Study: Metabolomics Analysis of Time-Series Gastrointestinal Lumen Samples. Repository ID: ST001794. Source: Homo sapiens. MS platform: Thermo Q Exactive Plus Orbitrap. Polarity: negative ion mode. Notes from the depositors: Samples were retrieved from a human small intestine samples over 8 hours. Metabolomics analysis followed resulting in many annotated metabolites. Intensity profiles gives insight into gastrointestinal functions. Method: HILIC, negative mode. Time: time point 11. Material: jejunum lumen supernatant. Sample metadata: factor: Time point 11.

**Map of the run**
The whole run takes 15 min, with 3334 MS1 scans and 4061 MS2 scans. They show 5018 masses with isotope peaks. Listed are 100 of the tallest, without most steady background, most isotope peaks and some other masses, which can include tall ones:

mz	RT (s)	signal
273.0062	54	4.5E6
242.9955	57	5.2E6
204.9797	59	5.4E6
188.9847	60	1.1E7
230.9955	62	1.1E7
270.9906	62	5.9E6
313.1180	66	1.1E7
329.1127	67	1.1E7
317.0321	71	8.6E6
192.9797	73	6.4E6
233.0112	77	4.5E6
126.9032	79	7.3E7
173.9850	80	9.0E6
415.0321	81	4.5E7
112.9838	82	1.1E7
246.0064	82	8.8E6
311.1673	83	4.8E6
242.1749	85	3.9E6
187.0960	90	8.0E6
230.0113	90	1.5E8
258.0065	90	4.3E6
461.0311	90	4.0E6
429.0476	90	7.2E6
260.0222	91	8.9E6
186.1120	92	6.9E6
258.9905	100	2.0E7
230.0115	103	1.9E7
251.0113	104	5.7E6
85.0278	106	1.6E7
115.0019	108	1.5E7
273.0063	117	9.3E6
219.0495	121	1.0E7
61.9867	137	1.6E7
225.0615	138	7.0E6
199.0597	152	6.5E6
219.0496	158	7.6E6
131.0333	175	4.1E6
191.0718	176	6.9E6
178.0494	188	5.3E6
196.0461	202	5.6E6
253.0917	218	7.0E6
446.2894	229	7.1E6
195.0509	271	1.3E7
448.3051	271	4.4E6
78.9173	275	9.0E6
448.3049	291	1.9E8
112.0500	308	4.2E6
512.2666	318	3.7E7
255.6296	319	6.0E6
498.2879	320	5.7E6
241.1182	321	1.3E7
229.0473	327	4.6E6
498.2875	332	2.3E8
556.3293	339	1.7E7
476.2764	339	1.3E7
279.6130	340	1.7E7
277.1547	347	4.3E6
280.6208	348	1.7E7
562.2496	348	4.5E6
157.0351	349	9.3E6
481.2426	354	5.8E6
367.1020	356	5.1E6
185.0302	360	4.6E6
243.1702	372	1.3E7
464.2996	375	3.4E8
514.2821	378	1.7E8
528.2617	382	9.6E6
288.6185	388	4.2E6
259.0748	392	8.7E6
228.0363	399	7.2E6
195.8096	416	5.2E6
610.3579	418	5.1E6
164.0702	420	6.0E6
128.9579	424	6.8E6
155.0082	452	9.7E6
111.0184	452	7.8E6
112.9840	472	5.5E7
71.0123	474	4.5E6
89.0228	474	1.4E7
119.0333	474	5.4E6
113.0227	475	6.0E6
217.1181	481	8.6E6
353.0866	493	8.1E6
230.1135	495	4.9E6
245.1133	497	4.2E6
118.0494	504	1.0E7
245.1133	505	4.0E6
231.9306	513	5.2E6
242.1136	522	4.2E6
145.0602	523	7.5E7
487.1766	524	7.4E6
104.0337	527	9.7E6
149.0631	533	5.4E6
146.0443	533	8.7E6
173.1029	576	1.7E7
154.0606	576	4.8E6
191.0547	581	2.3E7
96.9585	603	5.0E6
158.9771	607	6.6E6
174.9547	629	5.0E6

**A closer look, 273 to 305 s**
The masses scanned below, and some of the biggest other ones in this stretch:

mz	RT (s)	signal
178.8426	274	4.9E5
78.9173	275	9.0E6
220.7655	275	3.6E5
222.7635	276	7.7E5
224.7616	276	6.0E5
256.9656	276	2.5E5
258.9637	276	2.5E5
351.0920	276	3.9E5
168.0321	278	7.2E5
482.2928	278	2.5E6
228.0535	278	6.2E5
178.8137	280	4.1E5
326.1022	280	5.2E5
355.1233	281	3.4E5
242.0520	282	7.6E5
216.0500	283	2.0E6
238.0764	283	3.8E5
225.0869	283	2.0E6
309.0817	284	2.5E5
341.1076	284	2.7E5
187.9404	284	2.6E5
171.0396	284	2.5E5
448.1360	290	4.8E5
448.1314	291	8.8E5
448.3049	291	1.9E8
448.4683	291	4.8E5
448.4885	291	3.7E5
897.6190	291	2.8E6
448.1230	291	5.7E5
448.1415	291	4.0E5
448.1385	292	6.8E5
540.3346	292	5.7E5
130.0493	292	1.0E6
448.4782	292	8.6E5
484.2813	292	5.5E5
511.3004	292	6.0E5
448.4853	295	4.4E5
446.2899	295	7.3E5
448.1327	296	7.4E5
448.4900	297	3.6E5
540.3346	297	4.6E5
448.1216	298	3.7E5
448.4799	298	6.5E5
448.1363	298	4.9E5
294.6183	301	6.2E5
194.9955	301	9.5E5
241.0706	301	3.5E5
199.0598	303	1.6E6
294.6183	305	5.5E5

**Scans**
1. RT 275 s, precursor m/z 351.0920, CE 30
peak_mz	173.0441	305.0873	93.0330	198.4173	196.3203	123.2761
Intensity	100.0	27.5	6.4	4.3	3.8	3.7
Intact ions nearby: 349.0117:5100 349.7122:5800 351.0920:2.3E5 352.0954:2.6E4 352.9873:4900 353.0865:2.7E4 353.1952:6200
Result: Best ion formula, uncertain: C13H19O11-. (p = 0.64).
Peak formulas, by exact mass: m/z 93.0330 C6H5O-; m/z 173.0441 C7H9O5-

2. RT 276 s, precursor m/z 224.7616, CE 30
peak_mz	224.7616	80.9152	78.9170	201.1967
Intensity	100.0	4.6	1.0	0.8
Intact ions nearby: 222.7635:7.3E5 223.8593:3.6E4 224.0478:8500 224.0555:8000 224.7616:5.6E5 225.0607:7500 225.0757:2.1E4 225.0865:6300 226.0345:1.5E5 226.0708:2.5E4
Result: Reads as inorganic or metal-containing ion. A better scan would help confirm this. (p = 0.78)

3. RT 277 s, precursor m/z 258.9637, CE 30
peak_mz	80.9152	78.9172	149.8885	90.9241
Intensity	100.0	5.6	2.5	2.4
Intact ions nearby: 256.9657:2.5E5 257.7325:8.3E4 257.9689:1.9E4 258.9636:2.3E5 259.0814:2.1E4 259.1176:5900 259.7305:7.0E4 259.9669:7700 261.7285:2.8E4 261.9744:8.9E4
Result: Reads as inorganic or metal-containing ion. (p = 0.65)

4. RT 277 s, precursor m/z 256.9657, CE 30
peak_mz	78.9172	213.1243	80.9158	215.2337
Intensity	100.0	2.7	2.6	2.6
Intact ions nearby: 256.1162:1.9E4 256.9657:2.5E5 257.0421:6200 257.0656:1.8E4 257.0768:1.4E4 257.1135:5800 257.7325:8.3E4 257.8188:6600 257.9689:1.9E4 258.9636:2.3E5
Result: [M-H]- of C7H7BrN4O2; a weak lead is 8-Bromotheophylline, Cn1c(=O)c2[nH]c(Br)nc2n(C)c1=O or something close to it. (p = 0.52).
Chance of each structure for C7H7BrN4O2 [M-H]-: 0.41 8-Bromotheophylline, Cn1c(=O)c2[nH]c(Br)nc2n(C)c1=O; 0.59 other
Peak formulas, by exact mass: m/z 78.9172 Br-

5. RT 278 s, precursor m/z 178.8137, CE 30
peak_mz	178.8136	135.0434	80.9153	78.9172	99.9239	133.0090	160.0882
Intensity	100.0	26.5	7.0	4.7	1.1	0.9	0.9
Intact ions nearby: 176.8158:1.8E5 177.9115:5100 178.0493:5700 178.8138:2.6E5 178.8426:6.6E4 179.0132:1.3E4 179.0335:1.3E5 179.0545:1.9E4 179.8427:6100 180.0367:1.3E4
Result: Reads as inorganic or metal-containing ion. (p = 0.80)

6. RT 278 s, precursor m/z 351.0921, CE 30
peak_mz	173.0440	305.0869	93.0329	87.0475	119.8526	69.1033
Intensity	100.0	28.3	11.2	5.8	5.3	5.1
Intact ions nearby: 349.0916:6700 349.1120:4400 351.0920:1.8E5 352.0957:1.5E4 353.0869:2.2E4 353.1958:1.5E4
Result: Best ion formula, uncertain: C13H19O11-. (p = 0.64).
Peak formulas, by exact mass: m/z 93.0329 C6H5O-; m/z 173.0440 C7H9O5-; m/z 305.0869 C12H17O9-

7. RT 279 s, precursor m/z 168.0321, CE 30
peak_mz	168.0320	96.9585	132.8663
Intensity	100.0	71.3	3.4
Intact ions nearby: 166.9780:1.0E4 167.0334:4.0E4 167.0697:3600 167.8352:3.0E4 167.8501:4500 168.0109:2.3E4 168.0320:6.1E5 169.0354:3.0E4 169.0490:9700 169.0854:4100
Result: Ion C4H10NO4S-, likely [M-H]- of C4H11NO4S; structure open. (p = 0.92). Class: Organic sulfuric acids and derivatives. A better scan would help confirm this.
Peak formulas, by exact mass: m/z 96.9585 HO4S-; m/z 168.0320 precursor

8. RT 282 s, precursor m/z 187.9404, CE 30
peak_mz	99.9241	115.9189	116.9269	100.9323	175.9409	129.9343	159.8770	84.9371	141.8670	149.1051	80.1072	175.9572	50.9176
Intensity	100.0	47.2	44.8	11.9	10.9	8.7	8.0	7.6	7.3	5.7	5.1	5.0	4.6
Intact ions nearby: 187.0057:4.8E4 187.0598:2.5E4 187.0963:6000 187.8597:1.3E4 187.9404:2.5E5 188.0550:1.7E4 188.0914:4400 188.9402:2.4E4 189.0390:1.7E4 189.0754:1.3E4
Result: Reads as inorganic or metal-containing ion. (p = 0.80)

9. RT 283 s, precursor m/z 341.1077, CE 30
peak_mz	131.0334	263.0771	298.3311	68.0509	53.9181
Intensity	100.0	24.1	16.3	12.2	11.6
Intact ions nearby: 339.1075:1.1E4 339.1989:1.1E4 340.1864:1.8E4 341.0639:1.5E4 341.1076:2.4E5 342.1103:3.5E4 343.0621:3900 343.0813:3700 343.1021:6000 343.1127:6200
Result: Best ion formula, uncertain: C12H21O11-. A better scan would help confirm this. (p = 0.86).
Peak formulas, by exact mass: m/z 131.0334 C5H7O4-

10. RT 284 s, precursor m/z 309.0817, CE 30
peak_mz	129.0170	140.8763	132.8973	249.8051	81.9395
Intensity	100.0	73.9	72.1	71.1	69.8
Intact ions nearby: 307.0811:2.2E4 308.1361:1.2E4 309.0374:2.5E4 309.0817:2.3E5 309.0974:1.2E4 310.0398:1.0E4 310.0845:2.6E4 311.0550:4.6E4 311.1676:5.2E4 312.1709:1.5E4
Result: Best ion formula, uncertain: C11H17O10-. A better scan would help confirm this. Much of the strong signal is not assigned to this ion.

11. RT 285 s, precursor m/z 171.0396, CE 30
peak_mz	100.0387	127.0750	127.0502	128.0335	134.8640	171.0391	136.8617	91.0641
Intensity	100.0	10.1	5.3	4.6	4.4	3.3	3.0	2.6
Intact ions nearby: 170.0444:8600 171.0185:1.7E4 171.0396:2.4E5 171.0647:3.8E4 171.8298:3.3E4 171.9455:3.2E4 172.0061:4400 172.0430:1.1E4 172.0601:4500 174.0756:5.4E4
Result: [M-H]- of C6H8N2O4; best candidate, uncertain: hydantoin-5-propionic acid, O=C(O)CCC1NC(=O)NC1=O. (p = 0.69).
Chance of each structure for C6H8N2O4 [M-H]-: 0.69 hydantoin-5-propionic acid, O=C(O)CCC1NC(=O)NC1=O; 0.04 2-(4-methyl-2,5-dioxoimidazolidin-4-yl)acetic acid, CC1(CC(=O)O)NC(=O)NC1=O; 0.27 other
Peak formulas, by exact mass: m/z 100.0387 C4H6NO2-; m/z 127.0502 C5H7N2O2-; m/z 128.0335 C5H6NO3-; m/z 171.0391 precursor

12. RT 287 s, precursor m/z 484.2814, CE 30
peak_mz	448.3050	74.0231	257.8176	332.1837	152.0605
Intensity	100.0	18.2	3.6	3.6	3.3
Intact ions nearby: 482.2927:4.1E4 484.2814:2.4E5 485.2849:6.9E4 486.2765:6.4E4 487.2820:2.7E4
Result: [M+Cl]- of C26H43NO5; a weak lead is Glycoursodeoxycholic acid, CC(CCC(=O)NCC(=O)O)C1CCC2C3C(O)CC4CC(O)CCC4(C)C3CCC12C or something close to it. (p = 0.61).
Chance of each structure for C26H43NO5 [M+Cl]-: 0.41 Glycoursodeoxycholic acid, CC(CCC(=O)NCC(=O)O)C1CCC2C3C(O)CC4CC(O)CCC4(C)C3CCC12C; 0.10 glycodeoxycholic acid, CC(CCC(=O)NCC(=O)O)C1CCC2C3CCC4CC(O)CCC4(C)C3CC(O)C12C; 0.49 other
Peak formulas, by exact mass: m/z 74.0231 C2H4NO2-; m/z 448.3050 C26H42NO5-

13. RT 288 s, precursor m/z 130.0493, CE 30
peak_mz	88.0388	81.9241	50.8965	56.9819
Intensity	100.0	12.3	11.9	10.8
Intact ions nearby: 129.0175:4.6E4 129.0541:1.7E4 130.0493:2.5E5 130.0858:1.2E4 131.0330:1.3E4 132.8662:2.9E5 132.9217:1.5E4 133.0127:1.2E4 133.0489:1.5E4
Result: Ion C5H8NO3-, likely [M-H]- of C5H9NO3; structure open. A better scan would help confirm this. (p = 0.74).
Chance of each structure for C5H9NO3 [M-H]-: 0.17 N-acetylalanine, CC(=O)NC(C)C(=O)O; 0.04 N-Acetyl-beta-alanine, CC(=O)NCCC(=O)O; 0.04 2-[acetyl(methyl)amino]acetic acid, CC(=O)N(C)CC(=O)O; 0.75 other
Peak formulas, by exact mass: m/z 88.0388 C3H6NO2-

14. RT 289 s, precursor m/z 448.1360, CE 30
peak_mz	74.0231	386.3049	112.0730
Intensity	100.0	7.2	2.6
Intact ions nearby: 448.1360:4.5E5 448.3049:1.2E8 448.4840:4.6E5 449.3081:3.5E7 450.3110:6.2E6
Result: Reads as multiply charged ion. Another ion of the same compound would help confirm this. (p = 0.90) The spectrum may be mixed.

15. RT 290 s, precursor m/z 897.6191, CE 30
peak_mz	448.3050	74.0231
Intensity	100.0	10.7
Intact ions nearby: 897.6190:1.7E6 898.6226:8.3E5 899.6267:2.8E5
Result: Comes out with scan 12, and the two masses fit one molecule, C26H43NO5, as [M+Cl]- there and [2M-H]- here. That would make the ion C52H85N2O10-.
Peak formulas, by exact mass: m/z 74.0231 C2H4NO2-

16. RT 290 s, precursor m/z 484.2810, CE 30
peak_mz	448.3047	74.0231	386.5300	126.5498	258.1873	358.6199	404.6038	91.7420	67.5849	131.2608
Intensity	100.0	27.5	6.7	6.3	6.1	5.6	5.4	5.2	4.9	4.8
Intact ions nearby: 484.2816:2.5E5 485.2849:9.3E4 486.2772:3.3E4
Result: Likely Glycoursodeoxycholic acid, CC(CCC(=O)NCC(=O)O)C1CCC2C3C(O)CC4CC(O)CCC4(C)C3CCC12C or a close isomer (C26H43NO5, [M+Cl]-). (p = 0.81).
Peak formulas, by exact mass: m/z 74.0231 C2H4NO2-; m/z 448.3047 C26H42NO5-

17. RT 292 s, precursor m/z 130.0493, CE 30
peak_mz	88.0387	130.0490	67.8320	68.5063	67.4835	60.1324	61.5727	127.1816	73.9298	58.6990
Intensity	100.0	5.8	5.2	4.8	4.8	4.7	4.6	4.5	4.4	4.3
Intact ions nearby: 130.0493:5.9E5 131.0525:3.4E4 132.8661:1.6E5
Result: Ion C5H8NO3-, likely [M-H]- of C5H9NO3; structure open. A better scan would help confirm this. (p = 0.75).
Chance of each structure for C5H9NO3 [M-H]-: 0.17 N-acetylalanine, CC(=O)NC(C)C(=O)O; 0.04 N-Acetyl-beta-alanine, CC(=O)NCCC(=O)O; 0.04 2-[acetyl(methyl)amino]acetic acid, CC(=O)N(C)CC(=O)O; 0.75 other
Peak formulas, by exact mass: m/z 88.0387 C3H6NO2-; m/z 130.0490 precursor

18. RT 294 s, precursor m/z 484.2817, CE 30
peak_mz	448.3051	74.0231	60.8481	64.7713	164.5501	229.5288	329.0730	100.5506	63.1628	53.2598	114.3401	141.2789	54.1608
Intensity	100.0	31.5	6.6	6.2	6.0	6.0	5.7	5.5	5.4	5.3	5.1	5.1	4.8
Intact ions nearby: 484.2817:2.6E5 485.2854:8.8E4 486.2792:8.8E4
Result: [M+Cl]- of C26H43NO5; a weak lead is Glycoursodeoxycholic acid, CC(CCC(=O)NCC(=O)O)C1CCC2C3C(O)CC4CC(O)CCC4(C)C3CCC12C or something close to it. (p = 0.61).
Chance of each structure for C26H43NO5 [M+Cl]-: 0.41 Glycoursodeoxycholic acid, CC(CCC(=O)NCC(=O)O)C1CCC2C3C(O)CC4CC(O)CCC4(C)C3CCC12C; 0.13 glycodeoxycholic acid, CC(CCC(=O)NCC(=O)O)C1CCC2C3CCC4CC(O)CCC4(C)C3CC(O)C12C; 0.46 other
Peak formulas, by exact mass: m/z 74.0231 C2H4NO2-; m/z 448.3051 C26H42NO5-

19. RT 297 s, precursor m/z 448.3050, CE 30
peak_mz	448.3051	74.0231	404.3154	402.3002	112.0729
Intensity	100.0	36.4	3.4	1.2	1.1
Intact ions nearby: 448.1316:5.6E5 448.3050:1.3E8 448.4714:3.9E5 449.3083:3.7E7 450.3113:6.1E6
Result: Comes out with scan 16, and together they fit one molecule, C26H43NO5, as [M+Cl]- there and [M-H]- here. Glycoursodeoxycholic acid, CC(CCC(=O)NCC(=O)O)C1CCC2C3C(O)CC4CC(O)CCC4(C)C3CCC12C or a close isomer (C26H43NO5, [M-H]-). (p = 0.95). Class: Steroids and steroid derivatives.
Peak formulas, by exact mass: m/z 74.0231 C2H4NO2-; m/z 404.3154 C25H42NO3-; m/z 448.3051 precursor

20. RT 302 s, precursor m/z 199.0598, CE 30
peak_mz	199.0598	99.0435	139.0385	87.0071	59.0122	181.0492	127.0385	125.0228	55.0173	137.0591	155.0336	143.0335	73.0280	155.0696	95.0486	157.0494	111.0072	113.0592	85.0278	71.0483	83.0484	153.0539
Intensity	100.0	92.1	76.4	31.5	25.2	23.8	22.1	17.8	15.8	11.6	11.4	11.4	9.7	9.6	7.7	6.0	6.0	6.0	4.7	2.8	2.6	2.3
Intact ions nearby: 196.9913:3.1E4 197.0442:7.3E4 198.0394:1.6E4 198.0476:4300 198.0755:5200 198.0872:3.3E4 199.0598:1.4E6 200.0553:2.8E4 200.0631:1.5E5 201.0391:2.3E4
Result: Best ion formula, uncertain: C9H11O5-. The call may need more than this one scan. (p = 0.57).
Peak formulas, by exact mass: m/z 55.0173 C3H3O-; m/z 59.0122 C2H3O2-; m/z 73.0280 C3H5O2-; m/z 85.0278 C4H5O2-; m/z 87.0071 C3H3O3-; m/z 95.0486 C6H7O-; m/z 99.0435 C5H7O2-; m/z 111.0072 C5H3O3-; m/z 113.0592 C6H9O2-; m/z 125.0228 C6H5O3-; m/z 127.0385 C6H7O3-; m/z 137.0591 C8H9O2-; m/z 139.0385 C7H7O3-; m/z 143.0335 C6H7O4-; m/z 155.0336 C7H7O4-; m/z 155.0696 C8H11O3-; m/z 157.0494 C7H9O4-; m/z 181.0492 C9H9O4-; m/z 199.0598 precursor

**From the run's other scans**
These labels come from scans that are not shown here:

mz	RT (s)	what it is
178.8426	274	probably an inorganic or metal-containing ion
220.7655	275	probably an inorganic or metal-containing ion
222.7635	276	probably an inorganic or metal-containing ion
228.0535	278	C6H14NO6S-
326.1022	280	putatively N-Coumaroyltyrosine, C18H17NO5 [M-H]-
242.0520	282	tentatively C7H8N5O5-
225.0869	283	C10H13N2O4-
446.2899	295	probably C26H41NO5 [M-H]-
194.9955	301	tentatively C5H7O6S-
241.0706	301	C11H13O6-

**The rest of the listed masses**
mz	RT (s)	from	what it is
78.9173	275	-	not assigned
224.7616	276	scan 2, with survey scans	probably an isotope peak of 222.7635
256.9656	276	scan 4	tentatively 8-Bromotheophylline or an isomer, C7H7BrN4O2 [M-H]-
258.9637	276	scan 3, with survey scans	probably an isotope peak of 256.9656
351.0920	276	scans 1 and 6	tentatively C13H19O11-
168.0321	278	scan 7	probably C4H11NO4S [M-H]-
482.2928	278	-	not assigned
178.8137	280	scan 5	probably an inorganic or metal-containing ion
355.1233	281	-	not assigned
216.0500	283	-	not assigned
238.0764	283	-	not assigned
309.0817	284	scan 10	tentatively C11H17O10- (the spectrum may be mixed)
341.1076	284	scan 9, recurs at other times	tentatively C12H21O11- (perhaps background, or a peak's tail)
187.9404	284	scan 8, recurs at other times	probably an inorganic or metal-containing ion (perhaps background, or a peak's tail)
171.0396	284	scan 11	tentatively hydantoin-5-propionic acid, C6H8N2O4 [M-H]-
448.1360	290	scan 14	probably a multiply charged ion
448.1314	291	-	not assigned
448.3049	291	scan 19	Glycoursodeoxycholic acid or an isomer, C26H43NO5 [M-H]-
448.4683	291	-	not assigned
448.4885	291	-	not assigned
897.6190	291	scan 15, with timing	probably [2M-H]- of the molecule that gives 448.3049 (Glycoursodeoxycholic acid or an isomer)
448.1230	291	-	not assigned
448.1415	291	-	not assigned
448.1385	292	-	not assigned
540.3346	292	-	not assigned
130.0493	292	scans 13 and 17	probably C5H9NO3 [M-H]-
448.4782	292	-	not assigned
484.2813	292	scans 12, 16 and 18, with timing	probably [M+Cl]- of the molecule that gives 448.3049 (Glycoursodeoxycholic acid or an isomer)
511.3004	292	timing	probably [M+NO3]- of the molecule that gives 448.3049 (Glycoursodeoxycholic acid or an isomer)
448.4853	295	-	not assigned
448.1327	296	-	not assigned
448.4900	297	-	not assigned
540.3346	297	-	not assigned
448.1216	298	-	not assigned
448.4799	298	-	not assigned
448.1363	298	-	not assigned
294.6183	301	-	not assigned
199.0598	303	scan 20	tentatively C9H11O5-
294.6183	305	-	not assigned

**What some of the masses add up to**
- At 291 s, 4 masses probably come from one molecule, Glycoursodeoxycholic acid or an isomer (C26H43NO5): 448.3049 [M-H]-, 484.2813 [M+Cl]-, 511.3004 [M+NO3]- and 897.6190 [2M-H]-.